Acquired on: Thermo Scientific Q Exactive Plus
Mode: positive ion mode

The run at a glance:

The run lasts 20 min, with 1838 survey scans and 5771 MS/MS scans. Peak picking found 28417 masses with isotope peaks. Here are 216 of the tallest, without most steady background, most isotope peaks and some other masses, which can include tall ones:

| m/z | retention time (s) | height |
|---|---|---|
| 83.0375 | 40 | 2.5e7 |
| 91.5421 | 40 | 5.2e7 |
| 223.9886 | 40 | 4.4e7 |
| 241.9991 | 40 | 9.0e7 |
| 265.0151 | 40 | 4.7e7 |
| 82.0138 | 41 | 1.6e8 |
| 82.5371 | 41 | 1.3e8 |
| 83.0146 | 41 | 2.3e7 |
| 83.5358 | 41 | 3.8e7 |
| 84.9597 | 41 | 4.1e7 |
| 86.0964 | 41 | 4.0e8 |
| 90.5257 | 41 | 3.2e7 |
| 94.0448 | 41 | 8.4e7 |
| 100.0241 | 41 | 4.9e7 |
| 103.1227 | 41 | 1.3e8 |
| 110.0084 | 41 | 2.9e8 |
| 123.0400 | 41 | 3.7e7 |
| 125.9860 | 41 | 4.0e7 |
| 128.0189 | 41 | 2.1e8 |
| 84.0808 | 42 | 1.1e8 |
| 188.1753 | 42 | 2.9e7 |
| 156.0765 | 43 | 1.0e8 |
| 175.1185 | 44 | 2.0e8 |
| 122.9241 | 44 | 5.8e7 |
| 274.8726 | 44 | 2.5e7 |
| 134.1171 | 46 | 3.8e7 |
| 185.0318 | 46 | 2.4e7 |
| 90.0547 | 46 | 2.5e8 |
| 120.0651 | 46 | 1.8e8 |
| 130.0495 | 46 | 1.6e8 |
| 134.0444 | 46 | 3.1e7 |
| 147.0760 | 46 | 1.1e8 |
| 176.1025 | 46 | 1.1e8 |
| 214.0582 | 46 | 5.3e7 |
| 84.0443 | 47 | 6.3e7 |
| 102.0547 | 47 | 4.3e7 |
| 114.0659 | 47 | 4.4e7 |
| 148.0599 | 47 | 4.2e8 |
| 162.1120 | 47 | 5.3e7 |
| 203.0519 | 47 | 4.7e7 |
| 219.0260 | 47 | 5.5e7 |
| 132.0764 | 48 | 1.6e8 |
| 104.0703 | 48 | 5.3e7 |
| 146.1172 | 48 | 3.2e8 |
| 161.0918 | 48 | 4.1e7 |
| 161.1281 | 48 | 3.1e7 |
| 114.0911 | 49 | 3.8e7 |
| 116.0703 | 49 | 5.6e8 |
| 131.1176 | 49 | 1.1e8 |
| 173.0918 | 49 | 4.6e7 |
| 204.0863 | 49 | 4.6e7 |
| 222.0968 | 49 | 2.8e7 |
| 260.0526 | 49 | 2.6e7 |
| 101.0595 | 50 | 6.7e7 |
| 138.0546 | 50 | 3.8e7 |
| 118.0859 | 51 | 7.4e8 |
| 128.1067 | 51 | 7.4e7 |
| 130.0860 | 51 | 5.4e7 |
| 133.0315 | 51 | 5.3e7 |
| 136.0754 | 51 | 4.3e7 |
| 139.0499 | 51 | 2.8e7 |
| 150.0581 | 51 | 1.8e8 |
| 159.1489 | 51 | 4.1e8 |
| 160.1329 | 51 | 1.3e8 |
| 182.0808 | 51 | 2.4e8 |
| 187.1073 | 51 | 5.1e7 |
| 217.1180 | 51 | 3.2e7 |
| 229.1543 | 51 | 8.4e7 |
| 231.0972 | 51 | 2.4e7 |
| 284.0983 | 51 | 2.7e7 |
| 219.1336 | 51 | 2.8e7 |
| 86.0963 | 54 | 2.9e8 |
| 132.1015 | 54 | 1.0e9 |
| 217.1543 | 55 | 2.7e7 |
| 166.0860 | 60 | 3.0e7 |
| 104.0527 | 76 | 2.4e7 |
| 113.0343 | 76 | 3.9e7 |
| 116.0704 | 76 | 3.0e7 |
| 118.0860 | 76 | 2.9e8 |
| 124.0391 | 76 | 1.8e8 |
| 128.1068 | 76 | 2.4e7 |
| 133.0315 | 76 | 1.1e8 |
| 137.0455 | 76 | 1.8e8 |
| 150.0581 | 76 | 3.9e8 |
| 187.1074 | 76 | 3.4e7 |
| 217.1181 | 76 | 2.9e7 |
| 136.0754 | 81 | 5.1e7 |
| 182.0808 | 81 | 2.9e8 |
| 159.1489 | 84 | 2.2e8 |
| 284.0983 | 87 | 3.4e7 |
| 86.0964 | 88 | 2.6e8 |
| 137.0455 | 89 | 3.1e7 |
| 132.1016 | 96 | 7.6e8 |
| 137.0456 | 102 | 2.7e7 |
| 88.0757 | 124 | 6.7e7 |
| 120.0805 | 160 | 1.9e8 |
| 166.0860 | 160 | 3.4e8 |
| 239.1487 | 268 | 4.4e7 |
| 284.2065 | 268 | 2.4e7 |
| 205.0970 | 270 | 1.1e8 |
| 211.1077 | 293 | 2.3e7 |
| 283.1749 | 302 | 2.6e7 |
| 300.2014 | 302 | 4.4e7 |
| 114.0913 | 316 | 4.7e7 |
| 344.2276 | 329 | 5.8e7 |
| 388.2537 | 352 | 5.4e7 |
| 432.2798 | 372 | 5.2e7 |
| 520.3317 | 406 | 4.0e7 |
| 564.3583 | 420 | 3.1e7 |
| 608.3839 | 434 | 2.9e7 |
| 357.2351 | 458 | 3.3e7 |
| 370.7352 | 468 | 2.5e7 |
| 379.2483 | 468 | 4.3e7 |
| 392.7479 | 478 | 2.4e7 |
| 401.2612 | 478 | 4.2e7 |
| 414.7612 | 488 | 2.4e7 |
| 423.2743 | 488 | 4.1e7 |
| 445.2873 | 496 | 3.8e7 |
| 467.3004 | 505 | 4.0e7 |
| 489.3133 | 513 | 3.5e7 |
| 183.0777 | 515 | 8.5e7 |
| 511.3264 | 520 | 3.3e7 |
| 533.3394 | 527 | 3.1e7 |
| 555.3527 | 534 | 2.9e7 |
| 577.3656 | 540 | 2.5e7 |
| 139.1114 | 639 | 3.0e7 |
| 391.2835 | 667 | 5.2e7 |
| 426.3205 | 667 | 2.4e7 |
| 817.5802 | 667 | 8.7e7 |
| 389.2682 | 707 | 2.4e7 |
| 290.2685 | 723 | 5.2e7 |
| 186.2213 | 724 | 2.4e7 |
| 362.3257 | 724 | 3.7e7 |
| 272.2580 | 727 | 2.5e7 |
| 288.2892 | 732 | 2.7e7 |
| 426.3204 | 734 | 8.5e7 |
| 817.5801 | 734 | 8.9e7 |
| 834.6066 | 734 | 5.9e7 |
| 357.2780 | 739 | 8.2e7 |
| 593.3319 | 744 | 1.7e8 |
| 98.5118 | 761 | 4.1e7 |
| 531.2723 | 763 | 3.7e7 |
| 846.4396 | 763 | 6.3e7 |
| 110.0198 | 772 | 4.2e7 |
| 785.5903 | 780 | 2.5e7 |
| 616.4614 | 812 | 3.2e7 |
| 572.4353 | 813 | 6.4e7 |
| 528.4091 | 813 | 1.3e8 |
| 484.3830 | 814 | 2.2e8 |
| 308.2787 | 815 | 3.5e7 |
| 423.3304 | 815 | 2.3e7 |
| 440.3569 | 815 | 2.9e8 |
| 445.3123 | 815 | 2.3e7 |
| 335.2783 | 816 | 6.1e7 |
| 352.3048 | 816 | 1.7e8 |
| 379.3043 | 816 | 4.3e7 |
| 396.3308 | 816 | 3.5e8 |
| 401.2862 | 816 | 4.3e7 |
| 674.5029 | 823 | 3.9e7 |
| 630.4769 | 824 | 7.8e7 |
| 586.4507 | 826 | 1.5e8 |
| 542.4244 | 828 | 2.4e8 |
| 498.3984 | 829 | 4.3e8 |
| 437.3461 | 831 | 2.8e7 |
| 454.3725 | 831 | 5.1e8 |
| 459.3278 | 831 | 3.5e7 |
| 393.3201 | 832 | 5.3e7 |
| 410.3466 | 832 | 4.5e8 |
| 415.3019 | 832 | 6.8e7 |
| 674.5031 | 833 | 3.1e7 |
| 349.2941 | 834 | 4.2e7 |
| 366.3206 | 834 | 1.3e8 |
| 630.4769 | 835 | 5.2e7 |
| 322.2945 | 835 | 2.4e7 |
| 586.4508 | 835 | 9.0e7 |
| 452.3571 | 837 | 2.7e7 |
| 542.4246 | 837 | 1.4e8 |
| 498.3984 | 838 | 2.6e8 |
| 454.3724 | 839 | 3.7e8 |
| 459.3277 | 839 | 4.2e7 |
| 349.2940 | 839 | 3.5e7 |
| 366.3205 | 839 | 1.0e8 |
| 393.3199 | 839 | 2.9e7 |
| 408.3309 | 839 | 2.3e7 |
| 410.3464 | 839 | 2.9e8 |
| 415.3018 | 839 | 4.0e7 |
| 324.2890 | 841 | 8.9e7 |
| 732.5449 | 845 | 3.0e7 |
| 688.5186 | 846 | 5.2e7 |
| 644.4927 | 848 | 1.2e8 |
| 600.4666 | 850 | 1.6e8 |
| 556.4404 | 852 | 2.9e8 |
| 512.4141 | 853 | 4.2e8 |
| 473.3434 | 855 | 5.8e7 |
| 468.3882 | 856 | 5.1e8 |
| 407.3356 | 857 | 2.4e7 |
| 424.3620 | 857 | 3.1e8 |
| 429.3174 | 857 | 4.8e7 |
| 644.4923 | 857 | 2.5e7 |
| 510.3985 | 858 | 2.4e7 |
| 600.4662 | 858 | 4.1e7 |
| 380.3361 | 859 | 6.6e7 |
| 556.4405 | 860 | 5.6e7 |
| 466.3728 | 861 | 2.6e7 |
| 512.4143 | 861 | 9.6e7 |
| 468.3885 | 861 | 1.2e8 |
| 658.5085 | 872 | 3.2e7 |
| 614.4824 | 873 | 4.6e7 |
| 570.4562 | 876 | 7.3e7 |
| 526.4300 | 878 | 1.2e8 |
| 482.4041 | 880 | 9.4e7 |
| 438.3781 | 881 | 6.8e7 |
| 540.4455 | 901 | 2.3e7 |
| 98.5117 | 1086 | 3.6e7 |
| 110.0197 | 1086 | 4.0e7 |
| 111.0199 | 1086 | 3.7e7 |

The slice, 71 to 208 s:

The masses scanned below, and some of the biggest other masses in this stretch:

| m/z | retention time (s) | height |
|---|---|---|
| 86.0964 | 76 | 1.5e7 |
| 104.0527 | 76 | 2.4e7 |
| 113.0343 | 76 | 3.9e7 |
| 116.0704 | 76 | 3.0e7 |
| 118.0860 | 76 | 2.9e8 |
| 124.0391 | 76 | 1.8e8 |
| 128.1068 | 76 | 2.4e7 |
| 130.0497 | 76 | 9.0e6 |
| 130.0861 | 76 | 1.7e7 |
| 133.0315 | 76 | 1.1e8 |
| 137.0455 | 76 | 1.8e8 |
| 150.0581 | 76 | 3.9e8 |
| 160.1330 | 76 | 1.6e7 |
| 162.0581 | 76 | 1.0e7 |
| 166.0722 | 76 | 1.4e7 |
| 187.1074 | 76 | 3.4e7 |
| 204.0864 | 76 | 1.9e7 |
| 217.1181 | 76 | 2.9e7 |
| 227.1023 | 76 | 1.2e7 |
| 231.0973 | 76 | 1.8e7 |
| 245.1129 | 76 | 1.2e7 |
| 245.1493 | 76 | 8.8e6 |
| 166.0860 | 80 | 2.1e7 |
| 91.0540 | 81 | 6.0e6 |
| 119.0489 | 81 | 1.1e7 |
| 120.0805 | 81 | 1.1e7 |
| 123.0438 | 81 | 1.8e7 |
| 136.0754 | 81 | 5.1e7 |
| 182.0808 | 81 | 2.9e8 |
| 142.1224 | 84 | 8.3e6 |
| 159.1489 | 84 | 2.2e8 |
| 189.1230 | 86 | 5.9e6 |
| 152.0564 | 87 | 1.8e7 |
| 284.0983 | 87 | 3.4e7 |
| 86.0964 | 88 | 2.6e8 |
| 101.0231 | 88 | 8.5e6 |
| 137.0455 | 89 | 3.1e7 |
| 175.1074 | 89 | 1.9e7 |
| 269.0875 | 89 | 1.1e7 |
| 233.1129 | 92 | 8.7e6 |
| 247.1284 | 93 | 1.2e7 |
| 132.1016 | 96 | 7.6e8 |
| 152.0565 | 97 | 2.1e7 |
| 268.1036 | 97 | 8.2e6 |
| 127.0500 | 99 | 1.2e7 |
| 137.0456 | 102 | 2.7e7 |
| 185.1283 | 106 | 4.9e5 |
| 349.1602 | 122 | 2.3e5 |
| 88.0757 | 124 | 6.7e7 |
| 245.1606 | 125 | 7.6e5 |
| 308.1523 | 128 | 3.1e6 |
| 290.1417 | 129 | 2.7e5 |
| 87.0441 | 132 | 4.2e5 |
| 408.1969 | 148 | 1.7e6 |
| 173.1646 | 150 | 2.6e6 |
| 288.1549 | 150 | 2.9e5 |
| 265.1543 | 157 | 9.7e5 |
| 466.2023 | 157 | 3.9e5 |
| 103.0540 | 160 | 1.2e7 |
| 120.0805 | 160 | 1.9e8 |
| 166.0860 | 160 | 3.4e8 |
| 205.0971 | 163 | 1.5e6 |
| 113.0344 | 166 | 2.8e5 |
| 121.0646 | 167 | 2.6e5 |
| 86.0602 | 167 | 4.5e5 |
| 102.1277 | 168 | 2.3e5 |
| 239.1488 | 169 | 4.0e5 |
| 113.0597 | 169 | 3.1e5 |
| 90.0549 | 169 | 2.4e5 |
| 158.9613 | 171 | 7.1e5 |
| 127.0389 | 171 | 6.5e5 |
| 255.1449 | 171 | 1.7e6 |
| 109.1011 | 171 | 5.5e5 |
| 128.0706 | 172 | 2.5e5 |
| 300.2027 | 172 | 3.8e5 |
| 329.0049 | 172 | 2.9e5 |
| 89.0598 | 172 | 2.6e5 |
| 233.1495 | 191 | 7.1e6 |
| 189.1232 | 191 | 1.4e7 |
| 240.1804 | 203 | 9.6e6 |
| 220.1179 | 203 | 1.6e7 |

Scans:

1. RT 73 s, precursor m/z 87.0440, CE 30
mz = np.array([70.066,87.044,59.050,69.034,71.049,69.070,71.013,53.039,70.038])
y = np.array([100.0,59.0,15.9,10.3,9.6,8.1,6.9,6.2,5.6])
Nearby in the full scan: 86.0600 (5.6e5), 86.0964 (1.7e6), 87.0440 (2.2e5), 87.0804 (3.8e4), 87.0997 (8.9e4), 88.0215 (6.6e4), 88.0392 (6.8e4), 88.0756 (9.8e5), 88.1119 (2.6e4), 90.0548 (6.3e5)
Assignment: Precursor loses H2O to 69.034, CO to 59.050. Low-mass fragments fit 71.049 C4H7O+, 71.013 C3H3O2+, 69.034 C4H5O+, 59.050 C3H7O+, 53.039 C4H5+.

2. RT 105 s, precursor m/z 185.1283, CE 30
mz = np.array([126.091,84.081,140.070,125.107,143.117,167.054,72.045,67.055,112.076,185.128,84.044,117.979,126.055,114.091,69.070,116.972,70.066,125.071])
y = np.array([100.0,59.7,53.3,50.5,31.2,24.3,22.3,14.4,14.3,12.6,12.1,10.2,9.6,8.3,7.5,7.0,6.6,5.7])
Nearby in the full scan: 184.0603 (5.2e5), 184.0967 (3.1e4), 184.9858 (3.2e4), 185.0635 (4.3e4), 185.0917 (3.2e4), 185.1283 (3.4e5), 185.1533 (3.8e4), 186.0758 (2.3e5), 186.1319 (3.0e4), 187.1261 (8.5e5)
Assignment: Ion formula probably C9H17N2O2+. (p = 0.78).
Peak formulas, by exact mass:
m/z 185.128 C9H17N2O2+ precursor
m/z 143.117 C7H15N2O+ (loss of C2H2O)
m/z 140.070 C7H10NO2+ (loss of C2H7N)
m/z 126.091 C7H12NO+ (loss of C2H5NO)
m/z 126.055 C6H8NO2+ (loss of C3H9N)
m/z 125.107 C7H13N2+ (loss of C2H4O2)
m/z 125.071 C6H9N2O+ (loss of C3H8O)
m/z 114.091 C6H12NO+ (loss of C3H5NO)
m/z 112.076 C6H10NO+ (loss of C3H7NO)
m/z 84.081 C5H10N+ (loss of C4H7NO2)
m/z 84.044 C4H6NO+ (loss of C5H11NO)
m/z 72.045 C3H6NO+ (loss of C6H11NO)
m/z 70.066 C4H8N+ (loss of C5H9NO2)
m/z 69.070 C5H9+ (loss of C4H8N2O2)
m/z 67.055 C5H7+ (loss of C4H10N2O2)
Possible structures for C9H16N2O2 [M+H]+ (probability):
CC(=O)NCCCCCNC=C=O (in silico), p=0.10
N-(4-acetamidobutyl)prop-2-enamide, C=CC(=O)NCCCCNC(C)=O (in silico), p=0.05
other, p=0.85

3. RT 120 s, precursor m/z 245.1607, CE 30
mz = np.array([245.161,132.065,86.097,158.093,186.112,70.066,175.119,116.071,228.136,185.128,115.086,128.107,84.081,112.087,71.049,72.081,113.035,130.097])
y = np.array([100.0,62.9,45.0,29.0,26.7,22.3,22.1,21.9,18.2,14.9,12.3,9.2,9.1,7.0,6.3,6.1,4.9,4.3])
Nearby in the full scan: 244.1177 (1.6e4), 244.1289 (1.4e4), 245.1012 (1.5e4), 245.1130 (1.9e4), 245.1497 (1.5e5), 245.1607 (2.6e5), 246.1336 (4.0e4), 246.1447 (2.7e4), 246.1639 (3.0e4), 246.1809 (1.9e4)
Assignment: Ion C10H21N4O3+, likely [M+H]+ of C10H20N4O3; structure open. (p = 0.85).
Peak formulas, by exact mass:
m/z 245.161 C10H21N4O3+ precursor
m/z 186.112 C9H16NO3+ (loss of CH5N3)
m/z 185.128 C9H17N2O2+ (loss of CH4N2O)
m/z 175.119 C6H15N4O2+ (loss of C4H6O)
m/z 158.093 C6H12N3O2+ (loss of C4H9NO)
m/z 132.065 C5H10NO3+ (loss of C5H11N3)
m/z 130.097 C5H12N3O+ (loss of C5H9NO2)
m/z 128.107 C7H14NO+ (loss of C3H7N3O2)
m/z 116.071 C5H10NO2+ (loss of C5H11N3O)
m/z 115.086 C5H11N2O+ (loss of C5H10N2O2)
m/z 113.035 C4H5N2O2+ (loss of C6H16N2O)
m/z 112.087 C5H10N3+ (loss of C5H11NO3)
m/z 86.097 C5H12N+ (loss of C5H9N3O3)
m/z 84.081 C5H10N+ (loss of C5H11N3O3)
m/z 72.081 C4H10N+ (loss of C6H11N3O3)
m/z 71.049 C4H7O+ (loss of C6H14N4O2)
m/z 70.066 C4H8N+ (loss of C6H13N3O3)

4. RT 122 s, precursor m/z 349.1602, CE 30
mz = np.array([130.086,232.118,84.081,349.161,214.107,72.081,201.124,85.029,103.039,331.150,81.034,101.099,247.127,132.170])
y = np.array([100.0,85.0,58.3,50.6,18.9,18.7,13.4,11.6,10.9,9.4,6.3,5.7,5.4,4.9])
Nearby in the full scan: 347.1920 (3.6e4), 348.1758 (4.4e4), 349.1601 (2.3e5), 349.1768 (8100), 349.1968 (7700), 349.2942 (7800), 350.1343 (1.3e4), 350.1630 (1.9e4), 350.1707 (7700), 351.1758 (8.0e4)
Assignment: Ion formula probably C14H25N2O8+. (p = 0.65).
Peak formulas, by exact mass:
m/z 349.161 C14H25N2O8+ precursor
m/z 331.150 C14H23N2O7+ (loss of H2O)
m/z 232.118 C10H18NO5+ (loss of C4H7NO3)
m/z 214.107 C10H16NO4+ (loss of C4H9NO4)
m/z 201.124 C9H17N2O3+ (loss of C5H8O5)
m/z 130.086 C6H12NO2+
m/z 103.039 C4H7O3+
m/z 85.029 C4H5O2+
m/z 84.081 C5H10N+
m/z 81.034 C5H5O+
m/z 72.081 C4H10N+

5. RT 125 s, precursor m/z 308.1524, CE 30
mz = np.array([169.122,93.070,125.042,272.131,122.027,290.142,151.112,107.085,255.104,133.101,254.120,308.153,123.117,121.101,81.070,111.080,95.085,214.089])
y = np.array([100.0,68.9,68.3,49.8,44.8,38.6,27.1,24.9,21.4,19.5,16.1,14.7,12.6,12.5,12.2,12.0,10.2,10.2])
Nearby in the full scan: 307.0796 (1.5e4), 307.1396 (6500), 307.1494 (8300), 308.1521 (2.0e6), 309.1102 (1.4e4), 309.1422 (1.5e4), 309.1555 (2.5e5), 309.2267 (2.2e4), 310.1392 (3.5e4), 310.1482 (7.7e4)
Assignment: Ion C13H26NO5S+, likely [M+H]+ of C13H25NO5S; structure open. (p = 0.87).
Peak formulas, by exact mass:
m/z 308.153 C13H26NO5S+ precursor
m/z 290.142 C13H24NO4S+ (loss of H2O)
m/z 272.131 C13H22NO3S+ (loss of 2 H2O)
m/z 255.104 C13H19O3S+ (loss of 2 H2O + NH3)
m/z 254.120 C13H20NO2S+ (loss of 3 H2O)
m/z 214.089 C10H16NO2S+
m/z 169.122 C10H17O2+ (loss of C3H9NO3S)
m/z 151.112 C10H15O+
m/z 133.101 C10H13+
m/z 125.042 C7H9S+
m/z 123.117 C9H15+ (loss of C4H11NO5S)
m/z 122.027 C3H8NO2S+ (loss of C10H18O3)
m/z 121.101 C9H13+
m/z 111.080 C7H11O+ (loss of C6H15NO4S)
m/z 107.085 C8H11+
m/z 95.085 C7H11+
m/z 93.070 C7H9+
m/z 81.070 C6H9+

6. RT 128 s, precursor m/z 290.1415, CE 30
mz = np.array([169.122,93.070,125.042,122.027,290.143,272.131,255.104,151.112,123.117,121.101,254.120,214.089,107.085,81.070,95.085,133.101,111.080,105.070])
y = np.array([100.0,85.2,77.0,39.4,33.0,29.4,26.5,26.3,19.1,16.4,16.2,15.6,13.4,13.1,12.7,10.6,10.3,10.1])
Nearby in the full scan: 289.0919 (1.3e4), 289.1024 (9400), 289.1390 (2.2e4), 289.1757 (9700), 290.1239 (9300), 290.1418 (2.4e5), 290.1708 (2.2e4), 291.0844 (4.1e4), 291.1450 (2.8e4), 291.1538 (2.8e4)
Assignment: Appears at about the same time as scan 5, and the two masses fit one molecule, C13H25NO5S, as [M+H]+ there and [M+H-H2O]+ here. That would make the ion C13H24NO4S+.
Peak formulas, by exact mass:
m/z 290.143 C13H24NO4S+ precursor
m/z 272.131 C13H22NO3S+ (loss of H2O)
m/z 255.104 C13H19O3S+ (loss of H2O + NH3)
m/z 254.120 C13H20NO2S+ (loss of 2 H2O)
m/z 214.089 C10H16NO2S+ (loss of C3H8O2)
m/z 169.122 C10H17O2+ (loss of C3H7NO2S)
m/z 151.112 C10H15O+ (loss of C3H9NO3S)
m/z 133.101 C10H13+
m/z 125.042 C7H9S+ (loss of C6H15NO4)
m/z 123.117 C9H15+ (loss of C4H9NO4S)
m/z 122.027 C3H8NO2S+ (loss of C10H16O2)
m/z 121.101 C9H13+ (loss of C4H11NO4S)
m/z 111.080 C7H11O+ (loss of C6H13NO3S)
m/z 107.085 C8H11+ (loss of C5H13NO4S)
m/z 105.070 C8H9+
m/z 95.085 C7H11+ (loss of C6H13NO4S)
m/z 93.070 C7H9+ (loss of C6H15NO4S)
m/z 81.070 C6H9+

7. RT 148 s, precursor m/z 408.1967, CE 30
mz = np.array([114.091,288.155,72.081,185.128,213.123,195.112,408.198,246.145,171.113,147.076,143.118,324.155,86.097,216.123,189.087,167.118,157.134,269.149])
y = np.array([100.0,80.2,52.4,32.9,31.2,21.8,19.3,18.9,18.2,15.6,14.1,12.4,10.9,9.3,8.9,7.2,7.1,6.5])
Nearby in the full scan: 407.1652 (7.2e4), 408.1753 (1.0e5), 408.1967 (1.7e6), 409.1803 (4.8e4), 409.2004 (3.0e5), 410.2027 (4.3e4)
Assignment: Ion C16H30N3O9+, likely [M+H]+ of C16H29N3O9; structure open. (p = 0.91).
Peak formulas, by exact mass:
m/z 408.198 C16H30N3O9+ precursor
m/z 324.155 C15H22N3O5+
m/z 288.155 C12H22N3O5+ (loss of C4H8O4)
m/z 269.149 C13H21N2O4+ (loss of C3H9NO5)
m/z 246.145 C10H20N3O4+ (loss of C6H10O5)
m/z 216.123 C10H18NO4+ (loss of C6H12N2O5)
m/z 213.123 C10H17N2O3+ (loss of C6H13NO6)
m/z 195.112 C10H15N2O2+
m/z 189.087 C7H13N2O4+
m/z 185.128 C9H17N2O2+
m/z 171.113 C8H15N2O2+
m/z 167.118 C9H15N2O+
m/z 157.134 C8H17N2O+
m/z 147.076 C5H11N2O3+
m/z 143.118 C7H15N2O+
m/z 114.091 C6H12NO+
m/z 86.097 C5H12N+
m/z 72.081 C4H10N+

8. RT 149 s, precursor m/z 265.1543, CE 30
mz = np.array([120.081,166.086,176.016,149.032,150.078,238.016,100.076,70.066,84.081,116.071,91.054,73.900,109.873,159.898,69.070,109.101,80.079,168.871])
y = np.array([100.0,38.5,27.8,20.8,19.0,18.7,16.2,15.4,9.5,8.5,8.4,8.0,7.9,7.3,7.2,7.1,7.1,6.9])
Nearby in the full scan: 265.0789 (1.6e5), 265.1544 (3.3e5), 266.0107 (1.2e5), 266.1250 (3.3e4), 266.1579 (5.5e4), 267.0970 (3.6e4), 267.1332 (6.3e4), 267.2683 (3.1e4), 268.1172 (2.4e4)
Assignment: Ion C14H21N2O3+, likely [M+H]+ of C14H20N2O3; structure open. (p = 0.94). Likely class: Carboxylic acids and derivatives.
Peak formulas, by exact mass:
m/z 166.086 C9H12NO2+ (loss of C5H9NO)
m/z 150.078 C8H10N2O+•
m/z 120.081 C8H10N+ (loss of C6H11NO3)
m/z 116.071 C5H10NO2+ (loss of C9H11NO)
m/z 109.101 C8H13+ (loss of C6H8N2O3)
m/z 100.076 C5H10NO+ (loss of C9H11NO2)
m/z 91.054 C7H7+ (loss of C7H14N2O3)
m/z 84.081 C5H10N+ (loss of C9H11NO3)
m/z 70.066 C4H8N+ (loss of C10H13NO3)
m/z 69.070 C5H9+ (loss of C9H12N2O3)
Possible structures for C14H20N2O3 [M+H]+ (probability):
2-(4-aminopentanoylamino)-3-phenylpropanoic acid, CC(N)CCC(=O)NC(Cc1ccccc1)C(=O)O, p=0.14
2-(5-aminopentanoylamino)-3-phenylpropanoic acid, NCCCCC(=O)NC(Cc1ccccc1)C(=O)O, p=0.14
2-[(4-amino-2-methylbutanoyl)amino]-3-phenylpropanoic acid, CC(CCN)C(=O)NC(Cc1ccccc1)C(=O)O, p=0.04
other, p=0.68

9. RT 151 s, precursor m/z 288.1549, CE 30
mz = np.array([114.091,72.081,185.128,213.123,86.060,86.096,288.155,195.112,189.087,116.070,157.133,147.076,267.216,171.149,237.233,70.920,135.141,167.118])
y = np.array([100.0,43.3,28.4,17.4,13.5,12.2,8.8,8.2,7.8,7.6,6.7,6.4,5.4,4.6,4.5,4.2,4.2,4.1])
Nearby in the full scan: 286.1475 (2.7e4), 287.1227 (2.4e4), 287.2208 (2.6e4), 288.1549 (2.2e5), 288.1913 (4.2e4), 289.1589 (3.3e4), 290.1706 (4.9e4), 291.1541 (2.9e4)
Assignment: Appears at about the same time as scan 7, which has this ion among its fragments, so it may be a piece broken off in the ion source. Going by this scan only: Composition C12H22N3O5+; not identified further. (p = 1.00).
Peak formulas, by exact mass:
m/z 288.155 C12H22N3O5+ precursor
m/z 213.123 C10H17N2O3+ (loss of C2H5NO2)
m/z 195.112 C10H15N2O2+ (loss of C2H7NO3)
m/z 189.087 C7H13N2O4+ (loss of C5H9NO)
m/z 185.128 C9H17N2O2+ (loss of C3H5NO3)
m/z 171.149 C9H19N2O+ (loss of C3H3NO4)
m/z 167.118 C9H15N2O+ (loss of C3H7NO4)
m/z 157.133 C8H17N2O+ (loss of C4H5NO4)
m/z 147.076 C5H11N2O3+ (loss of C7H11NO2)
m/z 116.070 C5H10NO2+ (loss of C7H12N2O3)
m/z 114.091 C6H12NO+ (loss of C6H10N2O4)
m/z 86.096 C5H12N+
m/z 86.060 C4H8NO+
m/z 72.081 C4H10N+

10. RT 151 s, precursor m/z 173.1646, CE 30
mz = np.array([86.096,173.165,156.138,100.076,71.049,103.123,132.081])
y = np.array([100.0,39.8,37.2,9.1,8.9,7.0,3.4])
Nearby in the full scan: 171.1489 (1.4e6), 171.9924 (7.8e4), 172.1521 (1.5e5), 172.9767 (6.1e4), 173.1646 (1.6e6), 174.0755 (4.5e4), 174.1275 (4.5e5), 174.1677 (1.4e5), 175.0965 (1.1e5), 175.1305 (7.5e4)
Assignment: Ion C9H21N2O+, likely [M+H]+ of C9H20N2O; structure open. (p = 0.99). Likely class: Carboximidic acids and derivatives.
Peak formulas, by exact mass:
m/z 173.165 C9H21N2O+ precursor
m/z 156.138 C9H18NO+ (loss of NH3)
m/z 103.123 C5H15N2+ (loss of C4H6O)
m/z 100.076 C5H10NO+ (loss of C4H11N)
m/z 86.096 C5H12N+ (loss of C4H9NO)
m/z 71.049 C4H7O+ (loss of C5H14N2)
Possible structures for C9H20N2O [M+H]+ (probability):
N-(5-aminopentyl)butanamide, CCCC(=O)NCCCCCN (in silico), p=0.11
N-(5-aminopentyl)-2-methylpropanamide, CC(C)C(=O)NCCCCCN, p=0.05
other, p=0.84

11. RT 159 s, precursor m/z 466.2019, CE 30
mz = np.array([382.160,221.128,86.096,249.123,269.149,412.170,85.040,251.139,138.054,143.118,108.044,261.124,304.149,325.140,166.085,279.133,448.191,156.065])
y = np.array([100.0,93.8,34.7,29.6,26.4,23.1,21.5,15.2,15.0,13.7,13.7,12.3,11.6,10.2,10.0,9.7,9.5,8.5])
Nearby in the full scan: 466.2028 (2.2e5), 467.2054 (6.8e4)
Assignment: Ion formula probably C18H32N3O11+. (p = 0.52).
Peak formulas, by exact mass:
m/z 448.191 C18H30N3O10+ (loss of H2O)
m/z 412.170 C18H26N3O8+ (loss of 3 H2O)
m/z 382.160 C17H24N3O7+
m/z 325.140 C15H21N2O6+
m/z 304.149 C12H22N3O6+ (loss of C6H10O5)
m/z 269.149 C13H21N2O4+ (loss of C5H11NO7)
m/z 251.139 C13H19N2O3+
m/z 249.123 C13H17N2O3+
m/z 221.128 C12H17N2O2+
m/z 156.065 C7H10NO3+
m/z 143.118 C7H15N2O+
m/z 138.054 C7H8NO2+
m/z 108.044 C6H6NO+
m/z 86.096 C5H12N+
m/z 85.040 C3H5N2O+

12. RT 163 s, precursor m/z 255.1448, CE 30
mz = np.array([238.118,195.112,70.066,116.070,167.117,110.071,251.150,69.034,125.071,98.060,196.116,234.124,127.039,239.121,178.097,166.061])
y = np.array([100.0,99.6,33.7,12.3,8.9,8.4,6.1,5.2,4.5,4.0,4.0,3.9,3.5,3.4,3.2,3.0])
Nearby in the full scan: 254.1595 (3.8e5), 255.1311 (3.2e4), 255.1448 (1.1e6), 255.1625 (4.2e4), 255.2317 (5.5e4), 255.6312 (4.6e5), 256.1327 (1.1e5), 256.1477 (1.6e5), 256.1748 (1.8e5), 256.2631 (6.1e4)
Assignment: Ion C11H19N4O3+, likely [M+H]+ of C11H18N4O3; structure open. (p = 0.79).
Peak formulas, by exact mass:
m/z 238.118 C11H16N3O3+ (loss of NH3)
m/z 195.112 C10H15N2O2+ (loss of CH4N2O)
m/z 167.117 C9H15N2O+ (loss of C2H4N2O2)
m/z 125.071 C6H9N2O+ (loss of C5H10N2O2)
m/z 116.070 C5H10NO2+ (loss of C6H9N3O)
m/z 110.071 C5H8N3+ (loss of C6H11NO3)
m/z 98.060 C5H8NO+ (loss of C6H11N3O2)
m/z 70.066 C4H8N+ (loss of C7H11N3O3)
m/z 69.034 C4H5O+ (loss of C7H14N4O2)
Possible structures for C11H18N4O3 [M+H]+ (probability):
NC(=O)NCCCC1NC(=O)C2CCCN2C1=O (in silico), p=0.20
other, p=0.80

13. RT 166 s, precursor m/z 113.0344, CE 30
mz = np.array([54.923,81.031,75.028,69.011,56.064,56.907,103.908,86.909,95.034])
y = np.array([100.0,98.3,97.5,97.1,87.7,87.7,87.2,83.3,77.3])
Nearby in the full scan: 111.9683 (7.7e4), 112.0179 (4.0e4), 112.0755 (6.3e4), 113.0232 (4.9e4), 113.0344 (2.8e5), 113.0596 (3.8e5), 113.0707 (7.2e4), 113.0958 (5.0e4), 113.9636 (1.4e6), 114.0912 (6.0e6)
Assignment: Ion formula probably C4H5N2O2+. Much of the strong signal is not assigned to this ion. The spectrum may be mixed.

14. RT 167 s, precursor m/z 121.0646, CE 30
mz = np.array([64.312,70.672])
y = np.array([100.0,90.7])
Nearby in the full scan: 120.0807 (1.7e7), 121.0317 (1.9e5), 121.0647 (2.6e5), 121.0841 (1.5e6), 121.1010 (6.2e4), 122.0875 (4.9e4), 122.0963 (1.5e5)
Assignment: Ion formula probably C8H9O+. Possibly formed in the source. Much of the strong signal is not assigned to this ion. The spectrum may be mixed.

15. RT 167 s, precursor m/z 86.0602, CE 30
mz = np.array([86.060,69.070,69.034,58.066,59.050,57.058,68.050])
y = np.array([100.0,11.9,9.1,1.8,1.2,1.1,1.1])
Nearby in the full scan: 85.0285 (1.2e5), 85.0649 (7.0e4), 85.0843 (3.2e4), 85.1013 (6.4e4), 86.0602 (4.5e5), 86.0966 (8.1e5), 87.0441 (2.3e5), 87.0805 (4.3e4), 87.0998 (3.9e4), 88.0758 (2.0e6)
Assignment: Ion C4H8NO+, likely [M+H]+ of C4H7NO; structure open. (p = 0.94) The spectrum may be mixed.
Peak formulas, by exact mass:
m/z 86.060 C4H8NO+ precursor
m/z 69.034 C4H5O+ (loss of NH3)
m/z 68.050 C4H6N+ (loss of H2O)
m/z 59.050 C3H7O+ (loss of HCN)
m/z 58.066 C3H8N+ (loss of CO)
Possible structures (probability):
2-Pyrrolidinone, OC1=NCCC1 as [M+H]+, p=0.12
gamma-Aminobutyric acid, NCCCC(=O)O as [M+H-H2O]+, p=0.04
other, p=0.84

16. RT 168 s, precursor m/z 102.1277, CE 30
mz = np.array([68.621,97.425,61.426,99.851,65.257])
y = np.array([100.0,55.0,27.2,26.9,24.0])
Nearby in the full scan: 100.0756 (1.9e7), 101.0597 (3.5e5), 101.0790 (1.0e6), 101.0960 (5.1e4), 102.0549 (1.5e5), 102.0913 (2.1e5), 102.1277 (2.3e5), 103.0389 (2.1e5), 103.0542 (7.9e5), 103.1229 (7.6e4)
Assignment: Ion formula probably C6H16N+. This scan alone may not settle the call. Much of the strong signal is not assigned to this ion. The spectrum may be mixed.

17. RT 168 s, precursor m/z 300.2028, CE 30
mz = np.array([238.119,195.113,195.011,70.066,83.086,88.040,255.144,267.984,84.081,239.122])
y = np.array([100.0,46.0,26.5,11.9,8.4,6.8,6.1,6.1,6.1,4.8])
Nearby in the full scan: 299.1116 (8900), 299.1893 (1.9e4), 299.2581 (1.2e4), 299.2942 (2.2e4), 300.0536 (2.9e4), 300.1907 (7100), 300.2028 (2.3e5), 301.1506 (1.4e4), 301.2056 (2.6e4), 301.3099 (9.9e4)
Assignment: Low-mass fragments fit 88.040 C3H6NO2+, 84.081 C5H10N+, 83.086 C6H11+, 70.066 C4H8N+.

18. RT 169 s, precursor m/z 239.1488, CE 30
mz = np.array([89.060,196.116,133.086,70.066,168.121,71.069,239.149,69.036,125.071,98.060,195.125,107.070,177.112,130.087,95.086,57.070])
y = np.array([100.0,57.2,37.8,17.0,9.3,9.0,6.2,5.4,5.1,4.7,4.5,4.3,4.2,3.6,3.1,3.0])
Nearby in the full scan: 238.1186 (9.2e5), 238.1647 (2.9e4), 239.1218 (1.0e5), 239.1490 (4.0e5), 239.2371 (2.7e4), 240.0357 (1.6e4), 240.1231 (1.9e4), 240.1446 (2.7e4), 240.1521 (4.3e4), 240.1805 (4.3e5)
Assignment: Low-mass fragments fit 133.086 C6H13O3+, 125.071 C6H9N2O+, 89.060 C4H9O2+, 70.066 C4H8N+.

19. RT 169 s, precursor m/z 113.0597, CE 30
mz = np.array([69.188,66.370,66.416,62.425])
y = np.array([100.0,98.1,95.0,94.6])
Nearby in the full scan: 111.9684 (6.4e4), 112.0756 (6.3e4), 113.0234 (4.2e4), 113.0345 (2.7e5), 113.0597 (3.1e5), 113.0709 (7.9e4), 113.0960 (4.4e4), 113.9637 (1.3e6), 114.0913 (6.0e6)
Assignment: Ion formula probably C6H9O2+. This scan alone may not settle the call. Much of the strong signal is not assigned to this ion. The spectrum may be mixed.

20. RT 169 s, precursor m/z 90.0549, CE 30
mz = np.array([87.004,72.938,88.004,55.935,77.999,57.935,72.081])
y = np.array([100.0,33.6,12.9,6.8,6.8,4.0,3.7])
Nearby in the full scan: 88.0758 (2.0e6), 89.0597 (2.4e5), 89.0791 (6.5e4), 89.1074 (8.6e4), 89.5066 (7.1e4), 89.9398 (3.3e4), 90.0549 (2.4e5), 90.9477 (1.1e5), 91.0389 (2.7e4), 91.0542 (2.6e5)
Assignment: Composition C3H8NO2+; not identified further. Much of the strong signal is not assigned to this ion.

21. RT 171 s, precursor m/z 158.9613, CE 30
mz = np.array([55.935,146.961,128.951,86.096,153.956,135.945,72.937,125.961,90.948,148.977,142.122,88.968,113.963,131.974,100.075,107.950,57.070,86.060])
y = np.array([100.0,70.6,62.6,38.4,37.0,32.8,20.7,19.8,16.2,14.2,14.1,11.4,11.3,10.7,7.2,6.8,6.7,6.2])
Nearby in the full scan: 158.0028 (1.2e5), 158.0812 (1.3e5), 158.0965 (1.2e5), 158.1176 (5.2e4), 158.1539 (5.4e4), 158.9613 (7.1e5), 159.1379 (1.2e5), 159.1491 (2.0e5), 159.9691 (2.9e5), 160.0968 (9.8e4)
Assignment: Reads as salt cluster ion. (p = 0.80)

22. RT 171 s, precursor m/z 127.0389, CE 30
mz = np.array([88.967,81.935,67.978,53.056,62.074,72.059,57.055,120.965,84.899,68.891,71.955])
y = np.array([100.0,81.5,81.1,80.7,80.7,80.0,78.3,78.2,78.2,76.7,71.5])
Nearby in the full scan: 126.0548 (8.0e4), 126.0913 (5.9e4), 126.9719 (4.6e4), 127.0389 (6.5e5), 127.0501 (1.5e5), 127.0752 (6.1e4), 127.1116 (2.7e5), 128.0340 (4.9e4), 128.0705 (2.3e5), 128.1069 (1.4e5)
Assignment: Ion formula probably C6H7O3+. Much of the strong signal is not assigned to this ion.

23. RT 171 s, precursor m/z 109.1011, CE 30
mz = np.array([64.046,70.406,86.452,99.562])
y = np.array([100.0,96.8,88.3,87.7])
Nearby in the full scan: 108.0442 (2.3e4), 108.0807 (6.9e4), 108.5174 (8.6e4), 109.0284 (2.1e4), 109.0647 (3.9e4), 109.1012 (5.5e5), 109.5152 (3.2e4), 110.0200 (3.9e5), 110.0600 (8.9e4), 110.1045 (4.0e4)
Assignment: Composition C8H13+; not identified further. Possibly formed in the source. Much of the strong signal is not assigned to this ion.

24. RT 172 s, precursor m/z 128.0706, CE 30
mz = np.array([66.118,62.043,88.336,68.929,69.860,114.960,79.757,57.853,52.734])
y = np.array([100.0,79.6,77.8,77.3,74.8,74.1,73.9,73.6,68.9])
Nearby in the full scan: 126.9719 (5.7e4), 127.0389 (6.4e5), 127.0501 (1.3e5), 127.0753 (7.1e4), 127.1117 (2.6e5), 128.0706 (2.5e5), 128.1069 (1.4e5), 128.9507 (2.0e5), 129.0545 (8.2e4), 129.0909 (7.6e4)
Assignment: Ion formula probably C6H10NO2+. Much of the strong signal is not assigned to this ion. The spectrum may be mixed.

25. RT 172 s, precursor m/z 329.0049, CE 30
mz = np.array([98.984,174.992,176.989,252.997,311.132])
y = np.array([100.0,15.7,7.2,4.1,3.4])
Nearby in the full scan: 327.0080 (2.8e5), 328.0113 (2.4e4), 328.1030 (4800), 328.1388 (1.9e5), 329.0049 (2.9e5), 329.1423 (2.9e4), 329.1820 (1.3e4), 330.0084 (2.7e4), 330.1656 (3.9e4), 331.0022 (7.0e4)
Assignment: Ion formula probably C9H19Cl3O4P+. What was isolated is the M+2 isotope of that ion. (p = 0.78)

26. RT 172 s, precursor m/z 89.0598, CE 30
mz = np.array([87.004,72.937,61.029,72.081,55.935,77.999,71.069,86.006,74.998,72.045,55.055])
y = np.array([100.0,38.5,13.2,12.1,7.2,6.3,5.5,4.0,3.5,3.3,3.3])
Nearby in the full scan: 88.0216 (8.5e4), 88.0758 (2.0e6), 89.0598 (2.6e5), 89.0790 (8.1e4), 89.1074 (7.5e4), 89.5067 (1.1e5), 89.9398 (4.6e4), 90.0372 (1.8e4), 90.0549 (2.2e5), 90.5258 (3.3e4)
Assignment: Composition C4H9O2+; not identified further. This scan alone may not settle the call. Much of the strong signal is not assigned to this ion. The spectrum may be mixed.

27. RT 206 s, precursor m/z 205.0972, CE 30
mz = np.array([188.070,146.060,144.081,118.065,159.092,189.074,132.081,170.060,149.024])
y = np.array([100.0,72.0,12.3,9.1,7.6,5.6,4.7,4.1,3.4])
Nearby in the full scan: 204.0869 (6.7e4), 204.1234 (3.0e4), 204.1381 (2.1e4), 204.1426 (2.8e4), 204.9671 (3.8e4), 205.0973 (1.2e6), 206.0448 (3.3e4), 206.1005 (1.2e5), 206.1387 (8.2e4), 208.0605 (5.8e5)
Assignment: [M+H]+ of Tryptophan (C11H12N2O2); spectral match. NC(Cc1c[nH]c2ccccc12)C(=O)O The spectrum does not separate it from O=C(O)CNCc1c[nH]c2ccccc12.
Peak formulas, by exact mass:
m/z 188.070 C11H10NO2+ (loss of NH3)
m/z 170.060 C11H8NO+ (loss of H2O + NH3)
m/z 159.092 C10H11N2+ (loss of CH2O2)
m/z 146.060 C9H8NO+ (loss of C2H5NO)
m/z 144.081 C10H10N+ (loss of CH3NO2)
m/z 132.081 C9H10N+ (loss of C2H3NO2)
m/z 118.065 C8H8N+ (loss of C3H5NO2)

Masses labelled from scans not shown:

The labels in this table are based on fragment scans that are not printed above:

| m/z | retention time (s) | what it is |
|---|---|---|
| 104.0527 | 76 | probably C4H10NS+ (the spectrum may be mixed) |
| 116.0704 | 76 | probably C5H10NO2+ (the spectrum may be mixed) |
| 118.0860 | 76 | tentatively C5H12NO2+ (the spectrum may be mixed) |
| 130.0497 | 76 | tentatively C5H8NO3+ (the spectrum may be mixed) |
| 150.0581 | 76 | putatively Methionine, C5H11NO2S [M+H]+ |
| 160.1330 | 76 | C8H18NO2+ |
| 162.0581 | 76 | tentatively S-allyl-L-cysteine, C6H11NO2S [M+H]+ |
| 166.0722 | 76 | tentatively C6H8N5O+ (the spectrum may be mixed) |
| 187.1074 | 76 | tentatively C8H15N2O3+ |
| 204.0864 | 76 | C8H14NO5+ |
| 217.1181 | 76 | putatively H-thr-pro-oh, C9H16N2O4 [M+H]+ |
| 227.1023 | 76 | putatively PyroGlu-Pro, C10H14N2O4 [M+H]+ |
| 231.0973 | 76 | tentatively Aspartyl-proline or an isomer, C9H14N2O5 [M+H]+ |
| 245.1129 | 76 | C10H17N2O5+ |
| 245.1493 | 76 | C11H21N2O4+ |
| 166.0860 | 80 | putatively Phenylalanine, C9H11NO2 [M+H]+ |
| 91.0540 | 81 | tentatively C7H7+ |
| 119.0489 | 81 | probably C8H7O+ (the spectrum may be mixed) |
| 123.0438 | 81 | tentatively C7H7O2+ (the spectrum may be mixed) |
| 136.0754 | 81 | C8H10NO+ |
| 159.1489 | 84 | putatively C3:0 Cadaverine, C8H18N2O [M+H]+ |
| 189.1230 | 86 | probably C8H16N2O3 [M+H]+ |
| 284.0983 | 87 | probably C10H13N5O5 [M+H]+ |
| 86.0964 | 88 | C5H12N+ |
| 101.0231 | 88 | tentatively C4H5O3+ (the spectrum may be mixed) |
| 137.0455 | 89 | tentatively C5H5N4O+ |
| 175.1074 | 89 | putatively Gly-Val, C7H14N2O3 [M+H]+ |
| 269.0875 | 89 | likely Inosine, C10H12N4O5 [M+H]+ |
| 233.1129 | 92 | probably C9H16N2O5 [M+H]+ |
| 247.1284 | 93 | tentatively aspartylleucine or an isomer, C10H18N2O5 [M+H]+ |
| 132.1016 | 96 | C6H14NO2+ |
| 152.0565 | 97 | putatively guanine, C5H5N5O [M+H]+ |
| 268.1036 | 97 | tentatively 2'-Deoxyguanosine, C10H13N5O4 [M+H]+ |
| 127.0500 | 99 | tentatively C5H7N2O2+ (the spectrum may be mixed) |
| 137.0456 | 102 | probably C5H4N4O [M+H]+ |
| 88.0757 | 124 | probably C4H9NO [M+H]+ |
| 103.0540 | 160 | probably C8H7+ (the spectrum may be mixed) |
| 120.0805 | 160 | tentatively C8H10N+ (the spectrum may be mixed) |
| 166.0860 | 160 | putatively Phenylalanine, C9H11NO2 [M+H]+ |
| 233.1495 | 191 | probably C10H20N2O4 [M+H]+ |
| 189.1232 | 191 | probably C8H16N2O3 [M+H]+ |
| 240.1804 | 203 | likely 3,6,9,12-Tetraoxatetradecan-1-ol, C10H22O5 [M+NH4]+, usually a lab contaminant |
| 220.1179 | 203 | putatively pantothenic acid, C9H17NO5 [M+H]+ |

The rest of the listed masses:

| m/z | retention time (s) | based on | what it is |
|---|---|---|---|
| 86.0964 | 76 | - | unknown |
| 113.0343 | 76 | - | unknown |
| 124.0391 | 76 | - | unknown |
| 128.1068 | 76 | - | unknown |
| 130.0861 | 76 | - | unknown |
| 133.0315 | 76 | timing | probably [M+H-NH3]+ of the molecule that gives 150.0581 (putatively Methionine) |
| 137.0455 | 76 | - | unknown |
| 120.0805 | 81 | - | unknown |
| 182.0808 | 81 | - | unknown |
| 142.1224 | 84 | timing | probably [M+H-NH3]+ of the molecule that gives 159.1489 (putatively C3:0 Cadaverine) |
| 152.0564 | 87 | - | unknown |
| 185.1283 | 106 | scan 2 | tentatively C9H17N2O2+ |
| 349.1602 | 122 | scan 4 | tentatively C14H25N2O8+ |
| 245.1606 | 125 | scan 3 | probably C10H20N4O3 [M+H]+ |
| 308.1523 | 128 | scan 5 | probably C13H25NO5S [M+H]+ |
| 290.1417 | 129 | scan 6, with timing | probably [M+H-H2O]+ of the molecule that gives 308.1523 (C13H25NO5S) |
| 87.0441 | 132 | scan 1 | unknown |
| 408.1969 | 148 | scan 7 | probably C16H29N3O9 [M+H]+ |
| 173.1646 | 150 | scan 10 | probably C9H20N2O [M+H]+ |
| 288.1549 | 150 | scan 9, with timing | C12H22N3O5+, probably an in-source fragment of the molecule that gives 408.1969 (C16H29N3O9) |
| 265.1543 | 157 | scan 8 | probably C14H20N2O3 [M+H]+ |
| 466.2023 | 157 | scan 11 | tentatively C18H32N3O11+ |
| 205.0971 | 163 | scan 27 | putatively Tryptophan or an isomer, C11H12N2O2 [M+H]+ |
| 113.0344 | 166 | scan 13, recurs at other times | tentatively C4H5N2O2+ (the spectrum may be mixed) (perhaps background, or a peak's tail) |
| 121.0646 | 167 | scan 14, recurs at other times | tentatively C8H9O+ (the spectrum may be mixed) (perhaps background, or a peak's tail) |
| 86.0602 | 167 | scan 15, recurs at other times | probably C4H7NO [M+H]+ (the spectrum may be mixed) (perhaps background, or a peak's tail) |
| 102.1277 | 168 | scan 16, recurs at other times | tentatively C6H16N+ (the spectrum may be mixed) (perhaps background, or a peak's tail) |
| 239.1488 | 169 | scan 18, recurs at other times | unknown (perhaps background, or a peak's tail) |
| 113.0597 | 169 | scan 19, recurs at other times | tentatively C6H9O2+ (the spectrum may be mixed) (perhaps background, or a peak's tail) |
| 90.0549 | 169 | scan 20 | probably C3H8NO2+ (the spectrum may be mixed) |
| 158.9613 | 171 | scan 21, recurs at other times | probably a salt cluster ion (perhaps background, or a peak's tail) |
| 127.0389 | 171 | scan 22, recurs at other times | tentatively C6H7O3+ (the spectrum may be mixed) (perhaps background, or a peak's tail) |
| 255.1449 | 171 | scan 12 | probably C11H18N4O3 [M+H]+ |
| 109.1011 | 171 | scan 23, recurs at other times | probably C8H13+ (the spectrum may be mixed) (perhaps background, or a peak's tail) |
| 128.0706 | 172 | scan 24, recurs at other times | tentatively C6H10NO2+ (the spectrum may be mixed) (perhaps background, or a peak's tail) |
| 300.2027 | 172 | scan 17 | unknown |
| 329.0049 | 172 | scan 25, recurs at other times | perhaps an isotope peak of C9H19Cl3O4P+ (perhaps background, or a peak's tail) |
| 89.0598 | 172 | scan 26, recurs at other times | probably C4H9O2+ (the spectrum may be mixed) (perhaps background, or a peak's tail) |

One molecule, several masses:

- At 76 s, 2 masses probably come from one molecule, putatively Methionine (C5H11NO2S): 150.0581 [M+H]+ and 133.0315 [M+H-NH3]+.
- At 84 s, 2 masses probably come from one molecule, putatively C3:0 Cadaverine (C8H18N2O): 159.1489 [M+H]+ and 142.1224 [M+H-NH3]+.
- At 128 s, 2 masses probably come from one molecule, C13H25NO5S: 308.1523 [M+H]+ and 290.1417 [M+H-H2O]+.
- At 148 s, 2 masses probably come from one molecule, C16H29N3O9: 408.1969 [M+H]+ and 288.1549 fragment.